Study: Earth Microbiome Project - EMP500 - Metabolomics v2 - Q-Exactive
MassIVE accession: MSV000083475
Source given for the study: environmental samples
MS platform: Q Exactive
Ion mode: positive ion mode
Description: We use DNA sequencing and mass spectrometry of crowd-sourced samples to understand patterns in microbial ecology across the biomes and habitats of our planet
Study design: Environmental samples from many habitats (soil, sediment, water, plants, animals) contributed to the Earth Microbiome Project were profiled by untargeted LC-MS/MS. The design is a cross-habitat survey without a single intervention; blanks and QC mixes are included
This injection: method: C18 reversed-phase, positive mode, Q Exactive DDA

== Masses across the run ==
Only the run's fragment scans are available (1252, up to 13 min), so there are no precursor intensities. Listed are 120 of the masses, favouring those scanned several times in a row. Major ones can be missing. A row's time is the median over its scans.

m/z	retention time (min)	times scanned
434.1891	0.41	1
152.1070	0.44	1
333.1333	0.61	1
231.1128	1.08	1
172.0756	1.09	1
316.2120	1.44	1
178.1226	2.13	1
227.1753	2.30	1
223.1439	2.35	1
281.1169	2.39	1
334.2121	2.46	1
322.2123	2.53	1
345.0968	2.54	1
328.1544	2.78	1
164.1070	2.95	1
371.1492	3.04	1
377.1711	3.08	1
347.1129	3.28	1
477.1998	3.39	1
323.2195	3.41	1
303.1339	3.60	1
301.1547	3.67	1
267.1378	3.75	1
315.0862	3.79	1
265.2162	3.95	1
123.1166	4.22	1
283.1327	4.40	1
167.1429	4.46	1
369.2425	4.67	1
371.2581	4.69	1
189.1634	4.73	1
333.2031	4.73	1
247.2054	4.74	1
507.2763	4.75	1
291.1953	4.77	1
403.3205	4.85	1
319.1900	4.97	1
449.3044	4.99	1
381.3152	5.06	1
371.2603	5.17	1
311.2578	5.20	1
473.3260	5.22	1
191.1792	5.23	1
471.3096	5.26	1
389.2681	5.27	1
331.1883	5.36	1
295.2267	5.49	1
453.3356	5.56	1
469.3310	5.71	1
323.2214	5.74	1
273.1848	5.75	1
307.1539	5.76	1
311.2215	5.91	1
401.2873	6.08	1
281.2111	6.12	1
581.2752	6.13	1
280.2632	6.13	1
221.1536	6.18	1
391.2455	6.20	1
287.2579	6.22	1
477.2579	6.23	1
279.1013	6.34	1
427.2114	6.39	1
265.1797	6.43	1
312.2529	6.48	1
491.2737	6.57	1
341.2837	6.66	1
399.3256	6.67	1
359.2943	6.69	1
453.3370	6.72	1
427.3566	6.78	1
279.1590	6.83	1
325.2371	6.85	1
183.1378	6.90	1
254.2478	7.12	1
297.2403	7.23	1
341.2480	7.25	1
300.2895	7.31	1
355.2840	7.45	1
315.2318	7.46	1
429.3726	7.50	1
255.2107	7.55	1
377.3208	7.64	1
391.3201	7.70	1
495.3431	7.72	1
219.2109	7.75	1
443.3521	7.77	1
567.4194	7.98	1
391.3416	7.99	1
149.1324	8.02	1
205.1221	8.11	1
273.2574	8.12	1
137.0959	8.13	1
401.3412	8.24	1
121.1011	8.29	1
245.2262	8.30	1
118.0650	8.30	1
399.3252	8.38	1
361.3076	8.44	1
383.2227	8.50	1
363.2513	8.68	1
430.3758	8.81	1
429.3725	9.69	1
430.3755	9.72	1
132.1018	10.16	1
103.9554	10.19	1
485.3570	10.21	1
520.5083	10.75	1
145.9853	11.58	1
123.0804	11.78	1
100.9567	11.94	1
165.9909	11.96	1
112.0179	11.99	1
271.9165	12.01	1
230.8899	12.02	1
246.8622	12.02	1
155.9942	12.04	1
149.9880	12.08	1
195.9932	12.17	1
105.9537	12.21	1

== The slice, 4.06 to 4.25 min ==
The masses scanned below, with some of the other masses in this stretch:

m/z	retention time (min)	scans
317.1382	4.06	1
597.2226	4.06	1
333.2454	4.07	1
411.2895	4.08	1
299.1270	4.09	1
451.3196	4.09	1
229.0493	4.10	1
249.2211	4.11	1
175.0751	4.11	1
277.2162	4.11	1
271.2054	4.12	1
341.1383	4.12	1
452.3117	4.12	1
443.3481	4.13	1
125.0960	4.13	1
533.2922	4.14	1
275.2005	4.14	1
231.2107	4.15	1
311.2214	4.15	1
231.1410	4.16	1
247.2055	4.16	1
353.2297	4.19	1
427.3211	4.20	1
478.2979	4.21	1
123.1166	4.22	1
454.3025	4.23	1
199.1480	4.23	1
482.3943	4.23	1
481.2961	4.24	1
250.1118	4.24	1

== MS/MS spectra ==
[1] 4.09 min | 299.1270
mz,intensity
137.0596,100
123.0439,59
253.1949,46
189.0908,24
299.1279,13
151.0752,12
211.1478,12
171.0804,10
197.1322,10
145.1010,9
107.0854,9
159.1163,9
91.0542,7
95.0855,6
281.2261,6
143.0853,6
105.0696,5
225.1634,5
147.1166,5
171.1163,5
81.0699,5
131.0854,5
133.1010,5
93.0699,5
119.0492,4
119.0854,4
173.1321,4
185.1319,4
Best ion formula, uncertain: C18H19O4+.
Peak formulas, by exact mass:
  81.0699: C6H9+
  91.0542: C7H7+
  93.0699: C7H9+
  95.0855: C7H11+
  105.0696: C8H9+ loss of C10H10O4
  107.0854: C8H11+ loss of C10H8O4
  119.0492: C8H7O+ loss of C10H12O3
  119.0854: C9H11+ loss of C9H8O4
  123.0439: C7H7O2+ loss of C11H12O2
  131.0854: C10H11+ loss of C8H8O4
  137.0596: C8H9O2+ loss of C10H10O2
  143.0853: C11H11+ loss of C7H8O4
  151.0752: C9H11O2+ loss of C9H8O2
  159.1163: C12H15+ loss of C6H4O4
  171.0804: C12H11O+ loss of C6H8O3
  171.1163: C13H15+ loss of C5H4O4
  189.0908: C12H13O2+ loss of C6H6O2
  197.1322: C15H17+ loss of C3H2O4
  211.1478: C16H19+ loss of C2O4
  299.1279: precursor

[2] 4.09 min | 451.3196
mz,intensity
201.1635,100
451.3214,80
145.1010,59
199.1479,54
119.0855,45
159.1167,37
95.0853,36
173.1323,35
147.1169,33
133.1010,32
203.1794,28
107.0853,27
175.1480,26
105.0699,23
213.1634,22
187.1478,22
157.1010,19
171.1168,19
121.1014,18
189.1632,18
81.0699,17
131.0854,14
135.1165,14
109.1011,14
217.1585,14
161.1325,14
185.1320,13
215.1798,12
Ion formula C30H43O3+; adduct and structure open. Class: Prenol lipids.
Peak formulas, by exact mass:
  81.0699: C6H9+
  95.0853: C7H11+
  105.0699: C8H9+
  107.0853: C8H11+
  109.1011: C8H13+
  119.0855: C9H11+
  131.0854: C10H11+
  157.1010: C12H13+
  159.1167: C12H15+
  161.1325: C12H17+
  171.1168: C13H15+
  173.1323: C13H17+
  175.1480: C13H19+
  185.1320: C14H17+
  187.1478: C14H19+
  189.1632: C14H21+
  199.1479: C15H19+
  201.1635: C15H21+
  203.1794: C15H23+
  213.1634: C16H21+
  215.1798: C16H23+
  217.1585: C15H21O+
  451.3214: precursor

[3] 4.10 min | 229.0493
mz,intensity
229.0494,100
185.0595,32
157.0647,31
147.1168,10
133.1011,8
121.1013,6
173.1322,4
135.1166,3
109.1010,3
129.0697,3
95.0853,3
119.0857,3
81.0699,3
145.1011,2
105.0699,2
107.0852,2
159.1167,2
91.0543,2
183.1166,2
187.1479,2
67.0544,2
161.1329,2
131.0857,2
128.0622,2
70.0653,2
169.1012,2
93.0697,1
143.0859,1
Tentatively Urolithin, O=c1oc2cc(O)ccc2c2ccc(O)cc12 (C13H8O4, [M+H]+).
Ranked candidates for C13H8O4 [M+H]+:
  Urolithin, O=c1oc2cc(O)ccc2c2ccc(O)cc12 (0.57)
  none of these (0.43)
Peak formulas, by exact mass:
  129.0697: C10H9+ loss of C3O4
  157.0647: C11H9O+ loss of C2O3
  185.0595: C12H9O2+ loss of CO2
  229.0494: precursor

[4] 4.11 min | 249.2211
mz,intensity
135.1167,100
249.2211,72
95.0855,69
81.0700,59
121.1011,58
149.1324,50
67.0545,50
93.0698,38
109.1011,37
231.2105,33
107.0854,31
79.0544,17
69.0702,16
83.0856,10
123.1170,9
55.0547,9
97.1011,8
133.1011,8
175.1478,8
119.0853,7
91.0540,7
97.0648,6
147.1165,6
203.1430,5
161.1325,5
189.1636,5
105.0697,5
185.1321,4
Ion formula C17H29O+; adduct and structure open.
Peak formulas, by exact mass:
  55.0547: C4H7+ loss of C13H22O
  67.0545: C5H7+ loss of C12H22O
  69.0702: C5H9+ loss of C12H20O
  79.0544: C6H7+ loss of C11H22O
  81.0700: C6H9+ loss of C11H20O
  83.0856: C6H11+ loss of C11H18O
  91.0540: C7H7+ loss of C10H22O
  93.0698: C7H9+ loss of C10H20O
  95.0855: C7H11+ loss of C10H18O
  97.0648: C6H9O+ loss of C11H20
  97.1011: C7H13+ loss of C10H16O
  105.0697: C8H9+ loss of C9H20O
  107.0854: C8H11+ loss of C9H18O
  109.1011: C8H13+ loss of C9H16O
  119.0853: C9H11+ loss of C8H18O
  123.1170: C9H15+ loss of C8H14O
  149.1324: C11H17+ loss of C6H12O
  161.1325: C12H17+ loss of C5H12O
  175.1478: C13H19+ loss of C4H10O
  189.1636: C14H21+ loss of C3H8O
  231.2105: C17H27+ loss of H2O
  249.2211: precursor

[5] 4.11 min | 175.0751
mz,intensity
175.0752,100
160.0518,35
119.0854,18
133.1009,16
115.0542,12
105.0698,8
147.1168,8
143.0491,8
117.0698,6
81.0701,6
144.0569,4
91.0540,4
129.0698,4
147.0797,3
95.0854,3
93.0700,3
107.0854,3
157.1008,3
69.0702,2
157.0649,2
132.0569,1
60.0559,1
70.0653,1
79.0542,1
Ion formula C11H11O2+; adduct and structure open.
Ranked candidates:
  Dehydrozingerone, COc1cc(C=CC(C)=O)ccc1O as [M+H-H2O]+ (0.27)
  8-Methoxynaphthalene-1-ol, COc1cccc2cccc(O)c12 as [M+H]+ (0.06)
  none of these (0.67)
Peak formulas, by exact mass:
  91.0540: C7H7+ loss of C4H4O2
  93.0700: C7H9+ loss of C4H2O2
  105.0698: C8H9+ loss of C3H2O2
  115.0542: C9H7+ loss of C2H4O2
  117.0698: C9H9+ loss of C2H2O2
  119.0854: C9H11+ loss of C2O2
  129.0698: C10H9+ loss of CH2O2
  143.0491: C10H7O+ loss of CH4O
  144.0569: C10H8O+•
  147.0797: C10H11O+ loss of CO
  157.0649: C11H9O+ loss of H2O
  160.0518: C10H8O2+•
  175.0752: precursor

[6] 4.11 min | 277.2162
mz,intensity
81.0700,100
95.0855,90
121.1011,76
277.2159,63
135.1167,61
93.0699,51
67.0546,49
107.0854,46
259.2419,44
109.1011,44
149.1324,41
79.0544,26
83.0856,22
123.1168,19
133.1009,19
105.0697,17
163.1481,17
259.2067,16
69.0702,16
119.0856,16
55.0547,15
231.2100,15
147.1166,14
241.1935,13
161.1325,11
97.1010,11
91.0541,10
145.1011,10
Ion formula C18H29O2+; adduct and structure open. Class: Fatty Acyls.
Peak formulas, by exact mass:
  55.0547: C4H7+
  67.0546: C5H7+
  69.0702: C5H9+
  79.0544: C6H7+ loss of C12H22O2
  81.0700: C6H9+ loss of C12H20O2
  83.0856: C6H11+ loss of C12H18O2
  91.0541: C7H7+ loss of C11H22O2
  93.0699: C7H9+ loss of C11H20O2
  95.0855: C7H11+ loss of C11H18O2
  97.1010: C7H13+ loss of C11H16O2
  105.0697: C8H9+ loss of C10H20O2
  107.0854: C8H11+ loss of C10H18O2
  109.1011: C8H13+ loss of C10H16O2
  119.0856: C9H11+ loss of C9H18O2
  123.1168: C9H15+ loss of C9H14O2
  149.1324: C11H17+ loss of C7H12O2
  161.1325: C12H17+ loss of C6H12O2
  163.1481: C12H19+ loss of C6H10O2
  231.2100: C17H27+ loss of CH2O2
  277.2159: precursor

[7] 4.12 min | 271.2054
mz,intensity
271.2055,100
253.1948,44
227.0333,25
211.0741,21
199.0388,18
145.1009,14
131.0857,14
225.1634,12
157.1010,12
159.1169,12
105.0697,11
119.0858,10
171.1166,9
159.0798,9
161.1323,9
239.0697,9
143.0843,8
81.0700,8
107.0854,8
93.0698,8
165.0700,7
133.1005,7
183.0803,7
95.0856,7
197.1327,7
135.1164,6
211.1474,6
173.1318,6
Ion formula C19H27O+; adduct and structure open.
Ranked candidates:
  CC12CCC3C(CC(O)C4=CCCCC43C)C1CCC2=O as [M+H-H2O]+ (0.10)
  CC1=CC2=CCC3C(CCC4(C)C(=O)CCC34)C2CC1 as [M+H]+ (0.09)
  CC12CCC3C(=CC=C4CCCCC43C)C1CCC2=O as [M+H]+ (0.06)
  Androsta-3,5-dien-17-one, CC12CCC3C(CC=C4C=CCCC43C)C1CCC2=O as [M+H]+ (0.03)
  none of these (0.72)
Peak formulas, by exact mass:
  81.0700: C6H9+ loss of C13H18O
  93.0698: C7H9+ loss of C12H18O
  95.0856: C7H11+ loss of C12H16O
  105.0697: C8H9+ loss of C11H18O
  107.0854: C8H11+ loss of C11H16O
  119.0858: C9H11+ loss of C10H16O
  131.0857: C10H11+ loss of C9H16O
  157.1010: C12H13+ loss of C7H14O
  159.0798: C11H11O+ loss of C8H16
  159.1169: C12H15+ loss of C7H12O
  161.1323: C12H17+ loss of C7H10O
  171.1166: C13H15+ loss of C6H12O
  173.1318: C13H17+ loss of C6H10O
  197.1327: C15H17+ loss of C4H10O
  211.1474: C16H19+ loss of C3H8O
  225.1634: C17H21+ loss of C2H6O
  253.1948: C19H25+ loss of H2O
  271.2055: precursor

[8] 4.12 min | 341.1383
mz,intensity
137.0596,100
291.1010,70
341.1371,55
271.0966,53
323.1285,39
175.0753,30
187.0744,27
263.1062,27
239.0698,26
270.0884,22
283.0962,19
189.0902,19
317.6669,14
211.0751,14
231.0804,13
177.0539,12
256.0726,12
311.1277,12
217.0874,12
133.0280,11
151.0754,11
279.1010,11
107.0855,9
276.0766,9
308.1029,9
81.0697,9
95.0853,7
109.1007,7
Ion formula C20H21O5+; adduct and structure open.
Peak formulas, by exact mass:
  81.0697: C6H9+
  95.0853: C7H11+
  107.0855: C8H11+
  109.1007: C8H13+
  133.0280: C8H5O2+
  137.0596: C8H9O2+
  151.0754: C9H11O2+ loss of C11H10O3
  175.0753: C11H11O2+ loss of C9H10O3
  177.0539: C10H9O3+ loss of C10H12O2
  187.0744: C12H11O2+ loss of C8H10O3
  189.0902: C12H13O2+ loss of C8H8O3
  211.0751: C14H11O2+ loss of C6H10O3
  231.0804: C17H11O+
  239.0698: C15H11O3+ loss of C5H10O2
  256.0726: C15H12O4+•
  263.1062: C18H15O2+ loss of C2H6O3
  270.0884: C16H14O4+•
  271.0966: C16H15O4+ loss of C4H6O
  279.1010: C18H15O3+ loss of C2H6O2
  283.0962: C17H15O4+ loss of C3H6O
  291.1010: C19H15O3+
  311.1277: C19H19O4+ loss of CH2O
  323.1285: C20H19O4+ loss of H2O
  341.1371: precursor

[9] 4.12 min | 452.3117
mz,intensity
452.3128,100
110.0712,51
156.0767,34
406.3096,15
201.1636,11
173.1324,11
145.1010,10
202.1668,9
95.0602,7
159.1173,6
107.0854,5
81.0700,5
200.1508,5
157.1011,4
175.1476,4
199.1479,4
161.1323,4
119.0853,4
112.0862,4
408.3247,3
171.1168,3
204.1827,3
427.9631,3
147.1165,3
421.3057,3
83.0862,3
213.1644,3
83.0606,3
Ion C24H42N3O5+, likely [M+H]+ of C24H41N3O5; structure open.
Ranked candidates for C24H41N3O5 [M+H]+:
  O=C(O)CCCCCCCCCCCCCCCCC(=O)NC(Cc1cnc[nH]1)C(=O)O (in silico) (0.12)
  none of these (0.88)
Peak formulas, by exact mass:
  81.0700: C6H9+
  83.0606: C4H7N2+
  83.0862: C6H11+
  95.0602: C5H7N2+
  107.0854: C8H11+
  110.0712: C5H8N3+
  112.0862: C5H10N3+
  119.0853: C9H11+
  156.0767: C6H10N3O2+
  157.1011: C12H13+
  159.1173: C12H15+
  161.1323: C12H17+
  171.1168: C13H15+
  173.1324: C13H17+
  175.1476: C13H19+
  199.1479: C15H19+
  201.1636: C15H21+
  213.1644: C16H21+
  452.3128: precursor

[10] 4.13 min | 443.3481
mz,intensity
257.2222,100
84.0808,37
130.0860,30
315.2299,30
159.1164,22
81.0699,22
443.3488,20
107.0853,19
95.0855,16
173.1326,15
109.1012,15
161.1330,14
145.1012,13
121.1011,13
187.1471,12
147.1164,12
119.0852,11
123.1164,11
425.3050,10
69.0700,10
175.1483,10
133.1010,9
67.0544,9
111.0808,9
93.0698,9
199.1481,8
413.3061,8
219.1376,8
Ion C24H47N2O5+, likely [M+H]+ of C24H46N2O5; structure open. A better scan would help confirm this.
Peak formulas, by exact mass:
  67.0544: C5H7+
  69.0700: C5H9+
  81.0699: C6H9+
  84.0808: C5H10N+
  93.0698: C7H9+
  95.0855: C7H11+
  107.0853: C8H11+
  109.1012: C8H13+
  111.0808: C7H11O+
  119.0852: C9H11+
  123.1164: C9H15+
  130.0860: C6H12NO2+
  159.1164: C12H15+
  161.1330: C12H17+
  173.1326: C13H17+
  175.1483: C13H19+
  187.1471: C14H19+
  199.1481: C15H19+
  219.1376: C14H19O2+
  257.2222: C14H29N2O2+ loss of C10H18O3
  443.3488: precursor

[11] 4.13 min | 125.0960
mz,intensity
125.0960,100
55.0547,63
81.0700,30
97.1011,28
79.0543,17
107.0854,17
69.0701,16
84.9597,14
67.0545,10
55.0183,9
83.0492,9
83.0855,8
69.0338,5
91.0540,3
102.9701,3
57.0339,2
Ion formula C8H13O+; adduct and structure open.
Peak formulas, by exact mass:
  55.0183: C3H3O+ loss of C5H10
  55.0547: C4H7+ loss of C4H6O
  67.0545: C5H7+ loss of C3H6O
  69.0338: C4H5O+ loss of C4H8
  69.0701: C5H9+ loss of C3H4O
  79.0543: C6H7+ loss of C2H6O
  81.0700: C6H9+ loss of C2H4O
  83.0492: C5H7O+ loss of C3H6
  83.0855: C6H11+ loss of C2H2O
  91.0540: C7H7+
  97.1011: C7H13+ loss of CO
  107.0854: C8H11+ loss of H2O
  125.0960: precursor

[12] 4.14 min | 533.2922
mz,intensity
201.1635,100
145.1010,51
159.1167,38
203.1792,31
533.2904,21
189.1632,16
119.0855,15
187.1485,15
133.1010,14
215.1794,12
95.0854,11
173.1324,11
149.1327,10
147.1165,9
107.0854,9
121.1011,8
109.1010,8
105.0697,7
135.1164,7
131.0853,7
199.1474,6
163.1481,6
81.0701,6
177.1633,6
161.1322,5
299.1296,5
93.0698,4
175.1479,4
Tentative formulas, best first: C30H45O6S+ 0.64; C24H46NaO11+ 0.13. Assuming C30H45O6S+: assigned ions: 215.1794 C16H23+, 203.1792 C15H23+, 201.1635 C15H21+, 199.1474 C15H19+, 189.1632 C14H21+, 187.1485 C14H19+, 177.1633 C13H21+, 175.1479 C13H19+, 173.1324 C13H17+, 163.1481 C12H19+, 161.1322 C12H17+, 159.1167 C12H15+, 149.1327 C11H17+, 131.0853 C10H11+, 119.0855 C9H11+, 109.1010 C8H13+, 107.0854 C8H11+, 105.0697 C8H9+, 95.0854 C7H11+, 93.0698 C7H9+, 81.0701 C6H9+.

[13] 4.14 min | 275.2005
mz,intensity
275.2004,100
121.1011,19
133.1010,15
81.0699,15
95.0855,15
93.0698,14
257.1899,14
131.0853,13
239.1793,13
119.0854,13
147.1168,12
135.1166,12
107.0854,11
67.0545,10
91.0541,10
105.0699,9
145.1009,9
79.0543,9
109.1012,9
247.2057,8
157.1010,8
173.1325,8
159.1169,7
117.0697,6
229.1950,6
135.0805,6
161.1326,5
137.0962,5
Ion formula C18H27O2+; adduct and structure open. Class: Fatty Acyls. May be an in-source fragment.
Peak formulas, by exact mass:
  67.0545: C5H7+
  79.0543: C6H7+ loss of C12H20O2
  81.0699: C6H9+ loss of C12H18O2
  91.0541: C7H7+ loss of C11H20O2
  93.0698: C7H9+ loss of C11H18O2
  95.0855: C7H11+ loss of C11H16O2
  105.0699: C8H9+ loss of C10H18O2
  107.0854: C8H11+ loss of C10H16O2
  109.1012: C8H13+ loss of C10H14O2
  117.0697: C9H9+ loss of C9H18O2
  119.0854: C9H11+ loss of C9H16O2
  131.0853: C10H11+ loss of C8H16O2
  135.0805: C9H11O+ loss of C9H16O
  137.0962: C9H13O+ loss of C9H14O
  157.1010: C12H13+ loss of C6H14O2
  159.1169: C12H15+ loss of C6H12O2
  161.1326: C12H17+ loss of C6H10O2
  173.1325: C13H17+ loss of C5H10O2
  229.1950: C17H25+ loss of CH2O2
  239.1793: C18H23+ loss of 2 H2O
  247.2057: C17H27O+ loss of CO
  257.1899: C18H25O+ loss of H2O
  275.2004: precursor

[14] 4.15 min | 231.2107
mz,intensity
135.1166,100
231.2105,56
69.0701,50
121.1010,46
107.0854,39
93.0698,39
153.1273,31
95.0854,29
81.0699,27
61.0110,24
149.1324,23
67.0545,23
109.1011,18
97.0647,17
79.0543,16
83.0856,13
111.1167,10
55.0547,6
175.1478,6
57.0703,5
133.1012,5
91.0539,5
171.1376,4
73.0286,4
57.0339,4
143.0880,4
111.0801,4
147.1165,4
Ion formula C17H27+; adduct and structure open.
Peak formulas, by exact mass:
  55.0547: C4H7+ loss of C13H20
  57.0703: C4H9+ loss of C13H18
  67.0545: C5H7+ loss of C12H20
  69.0701: C5H9+ loss of C12H18
  79.0543: C6H7+ loss of C11H20
  81.0699: C6H9+ loss of C11H18
  83.0856: C6H11+ loss of C11H16
  91.0539: C7H7+ loss of C10H20
  93.0698: C7H9+ loss of C10H18
  95.0854: C7H11+ loss of C10H16
  107.0854: C8H11+ loss of C9H16
  109.1011: C8H13+ loss of C9H14
  111.1167: C8H15+ loss of C9H12
  149.1324: C11H17+ loss of C6H10
  175.1478: C13H19+ loss of C4H8
  231.2105: precursor

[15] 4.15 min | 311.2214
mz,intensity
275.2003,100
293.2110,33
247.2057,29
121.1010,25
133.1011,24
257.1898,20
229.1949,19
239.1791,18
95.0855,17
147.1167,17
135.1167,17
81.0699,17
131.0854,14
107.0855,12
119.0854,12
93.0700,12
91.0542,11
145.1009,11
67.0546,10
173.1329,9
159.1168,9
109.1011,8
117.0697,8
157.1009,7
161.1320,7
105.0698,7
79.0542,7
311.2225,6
Ion formula C18H31O4+; adduct and structure open. Class: Fatty Acyls.
Peak formulas, by exact mass:
  67.0546: C5H7+
  79.0542: C6H7+
  81.0699: C6H9+
  91.0542: C7H7+
  93.0700: C7H9+
  95.0855: C7H11+
  105.0698: C8H9+
  107.0855: C8H11+
  109.1011: C8H13+
  117.0697: C9H9+
  119.0854: C9H11+ loss of C9H20O4
  131.0854: C10H11+
  157.1009: C12H13+
  159.1168: C12H15+
  161.1320: C12H17+ loss of C6H14O4
  229.1949: C17H25+
  239.1791: C18H23+
  247.2057: C17H27O+ loss of CH2O2 + H2O
  257.1898: C18H25O+ loss of 3 H2O
  275.2003: C18H27O2+ loss of 2 H2O
  293.2110: C18H29O3+ loss of H2O
  311.2225: precursor

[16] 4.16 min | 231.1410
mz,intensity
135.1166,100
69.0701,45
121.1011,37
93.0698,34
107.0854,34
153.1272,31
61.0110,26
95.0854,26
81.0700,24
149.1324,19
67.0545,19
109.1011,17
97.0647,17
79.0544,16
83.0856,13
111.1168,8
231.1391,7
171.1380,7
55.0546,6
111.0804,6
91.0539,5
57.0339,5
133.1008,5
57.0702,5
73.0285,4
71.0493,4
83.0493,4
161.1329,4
Ion formula C12H23O2S+; adduct and structure open.
Peak formulas, by exact mass:
  55.0546: C4H7+ loss of C8H16O2S
  57.0339: C3H5O+ loss of C9H18OS
  57.0702: C4H9+ loss of C8H14O2S
  61.0110: C2H5S+ loss of C10H18O2
  67.0545: C5H7+ loss of C7H16O2S
  69.0701: C5H9+ loss of C7H14O2S
  71.0493: C4H7O+ loss of C8H16OS
  73.0285: C3H5O2+ loss of C9H18S
  79.0544: C6H7+
  81.0700: C6H9+ loss of C6H14O2S
  83.0856: C6H11+ loss of C6H12O2S
  91.0539: C7H7+
  93.0698: C7H9+
  95.0854: C7H11+ loss of C5H12O2S
  97.0647: C6H9O+ loss of C6H14OS
  107.0854: C8H11+
  109.1011: C8H13+ loss of C4H10O2S
  111.0804: C7H11O+ loss of C5H12OS
  111.1168: C8H15+ loss of C4H8O2S
  149.1324: C11H17+
  153.1272: C10H17O+ loss of C2H6OS
  171.1380: C10H19O2+ loss of C2H4S
  231.1391: precursor

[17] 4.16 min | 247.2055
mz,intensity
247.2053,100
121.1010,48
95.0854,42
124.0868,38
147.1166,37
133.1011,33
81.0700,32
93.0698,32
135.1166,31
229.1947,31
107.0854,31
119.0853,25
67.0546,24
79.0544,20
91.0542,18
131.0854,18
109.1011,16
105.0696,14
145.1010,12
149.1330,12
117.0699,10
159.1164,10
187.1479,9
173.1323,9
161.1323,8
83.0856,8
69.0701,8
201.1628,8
Ion formula C17H27O+; adduct and structure open. Class: Fatty Acyls.
Peak formulas, by exact mass:
  67.0546: C5H7+ loss of C12H20O
  69.0701: C5H9+ loss of C12H18O
  79.0544: C6H7+ loss of C11H20O
  81.0700: C6H9+ loss of C11H18O
  83.0856: C6H11+ loss of C11H16O
  91.0542: C7H7+ loss of C10H20O
  93.0698: C7H9+ loss of C10H18O
  95.0854: C7H11+ loss of C10H16O
  105.0696: C8H9+ loss of C9H18O
  107.0854: C8H11+ loss of C9H16O
  109.1011: C8H13+ loss of C9H14O
  117.0699: C9H9+ loss of C8H18O
  119.0853: C9H11+ loss of C8H16O
  131.0854: C10H11+ loss of C7H16O
  149.1330: C11H17+ loss of C6H10O
  159.1164: C12H15+ loss of C5H12O
  161.1323: C12H17+ loss of C5H10O
  173.1323: C13H17+ loss of C4H10O
  187.1479: C14H19+ loss of C3H8O
  201.1628: C15H21+ loss of C2H6O
  229.1947: C17H25+ loss of H2O
  247.2053: precursor

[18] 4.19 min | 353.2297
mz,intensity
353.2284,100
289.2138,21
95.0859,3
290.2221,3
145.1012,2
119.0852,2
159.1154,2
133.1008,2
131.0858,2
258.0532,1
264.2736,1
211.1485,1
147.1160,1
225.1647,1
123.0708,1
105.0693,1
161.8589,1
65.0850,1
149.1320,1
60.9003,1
Best ion formula, uncertain: C18H34NaO5+.
Peak formulas, by exact mass:
  95.0859: C7H11+
  105.0693: C8H9+
  119.0852: C9H11+
  131.0858: C10H11+
  149.1320: C11H17+
  211.1485: C16H19+
  289.2138: C17H30NaO2+ loss of CH2O2 + H2O
  353.2284: precursor

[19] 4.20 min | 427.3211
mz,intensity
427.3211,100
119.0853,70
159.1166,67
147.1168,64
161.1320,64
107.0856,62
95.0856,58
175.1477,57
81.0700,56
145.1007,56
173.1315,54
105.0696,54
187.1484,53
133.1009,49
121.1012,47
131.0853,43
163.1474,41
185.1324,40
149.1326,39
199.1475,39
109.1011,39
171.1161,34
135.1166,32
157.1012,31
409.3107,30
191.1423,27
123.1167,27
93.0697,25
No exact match. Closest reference: Asiatic Acid, CC1CCC2(C(=O)O)CCC3(C)C(=CCC4C5(C)CC(O)C(O)C(C)(CO)C5CCC43C)C2C1C ([M+H-H2O]+ 471.3469), shifted by -44.0262 (-C2H4O). That gives C28H43O3+. Treat the relationship as a lead only.
Peak formulas, by exact mass:
  81.0700: C6H9+
  93.0697: C7H9+
  95.0856: C7H11+
  105.0696: C8H9+
  107.0856: C8H11+
  109.1011: C8H13+
  119.0853: C9H11+
  131.0853: C10H11+
  149.1326: C11H17+
  157.1012: C12H13+
  159.1166: C12H15+
  161.1320: C12H17+
  163.1474: C12H19+
  171.1161: C13H15+
  173.1315: C13H17+
  175.1477: C13H19+
  187.1484: C14H19+
  191.1423: C13H19O+
  199.1475: C15H19+
  409.3107: C28H41O2+ loss of H2O
  427.3211: precursor

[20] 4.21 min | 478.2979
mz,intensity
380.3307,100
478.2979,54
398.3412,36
Best ion formula, uncertain: C27H44NO4S+.
Peak formulas, by exact mass:
  380.3307: C27H42N+ loss of H2O4S
  398.3412: C27H44NO+ loss of SO3
  478.2979: precursor

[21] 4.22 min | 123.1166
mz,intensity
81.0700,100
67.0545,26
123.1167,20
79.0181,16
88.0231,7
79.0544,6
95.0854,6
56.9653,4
Ion formula C9H15+; adduct and structure open.
Peak formulas, by exact mass:
  67.0545: C5H7+ loss of C4H8
  79.0544: C6H7+ loss of C3H8
  81.0700: C6H9+ loss of C3H6
  95.0854: C7H11+ loss of C2H4
  123.1167: precursor

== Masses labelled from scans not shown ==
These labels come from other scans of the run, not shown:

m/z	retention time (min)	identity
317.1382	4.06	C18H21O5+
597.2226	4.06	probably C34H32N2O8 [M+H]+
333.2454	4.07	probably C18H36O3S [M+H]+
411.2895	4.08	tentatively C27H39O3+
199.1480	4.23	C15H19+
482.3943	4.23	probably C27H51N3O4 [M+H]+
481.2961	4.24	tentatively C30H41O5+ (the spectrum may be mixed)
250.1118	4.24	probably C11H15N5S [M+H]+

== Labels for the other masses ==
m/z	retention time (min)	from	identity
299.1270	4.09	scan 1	tentatively C18H19O4+
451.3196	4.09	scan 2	C30H43O3+
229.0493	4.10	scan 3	tentatively Urolithin, C13H8O4 [M+H]+
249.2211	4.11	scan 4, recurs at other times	C17H29O+ (perhaps background, or a peak's tail)
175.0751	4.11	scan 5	C11H11O2+
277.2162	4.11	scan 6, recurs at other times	C18H29O2+ (perhaps background, or a peak's tail)
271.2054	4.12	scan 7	C19H27O+
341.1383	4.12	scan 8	C20H21O5+
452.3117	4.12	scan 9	probably C24H41N3O5 [M+H]+
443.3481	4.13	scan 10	probably C24H46N2O5 [M+H]+
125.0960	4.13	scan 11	C8H13O+
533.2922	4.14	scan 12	unassigned
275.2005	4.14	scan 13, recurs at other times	C18H27O2+ (perhaps background, or a peak's tail)
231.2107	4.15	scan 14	C17H27+
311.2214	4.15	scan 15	C18H31O4+
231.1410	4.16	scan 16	C12H23O2S+
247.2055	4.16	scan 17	C17H27O+
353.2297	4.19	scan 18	tentatively C18H34NaO5+
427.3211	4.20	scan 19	C28H43O3+
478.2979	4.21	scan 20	tentatively C27H44NO4S+
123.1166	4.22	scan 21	C9H15+
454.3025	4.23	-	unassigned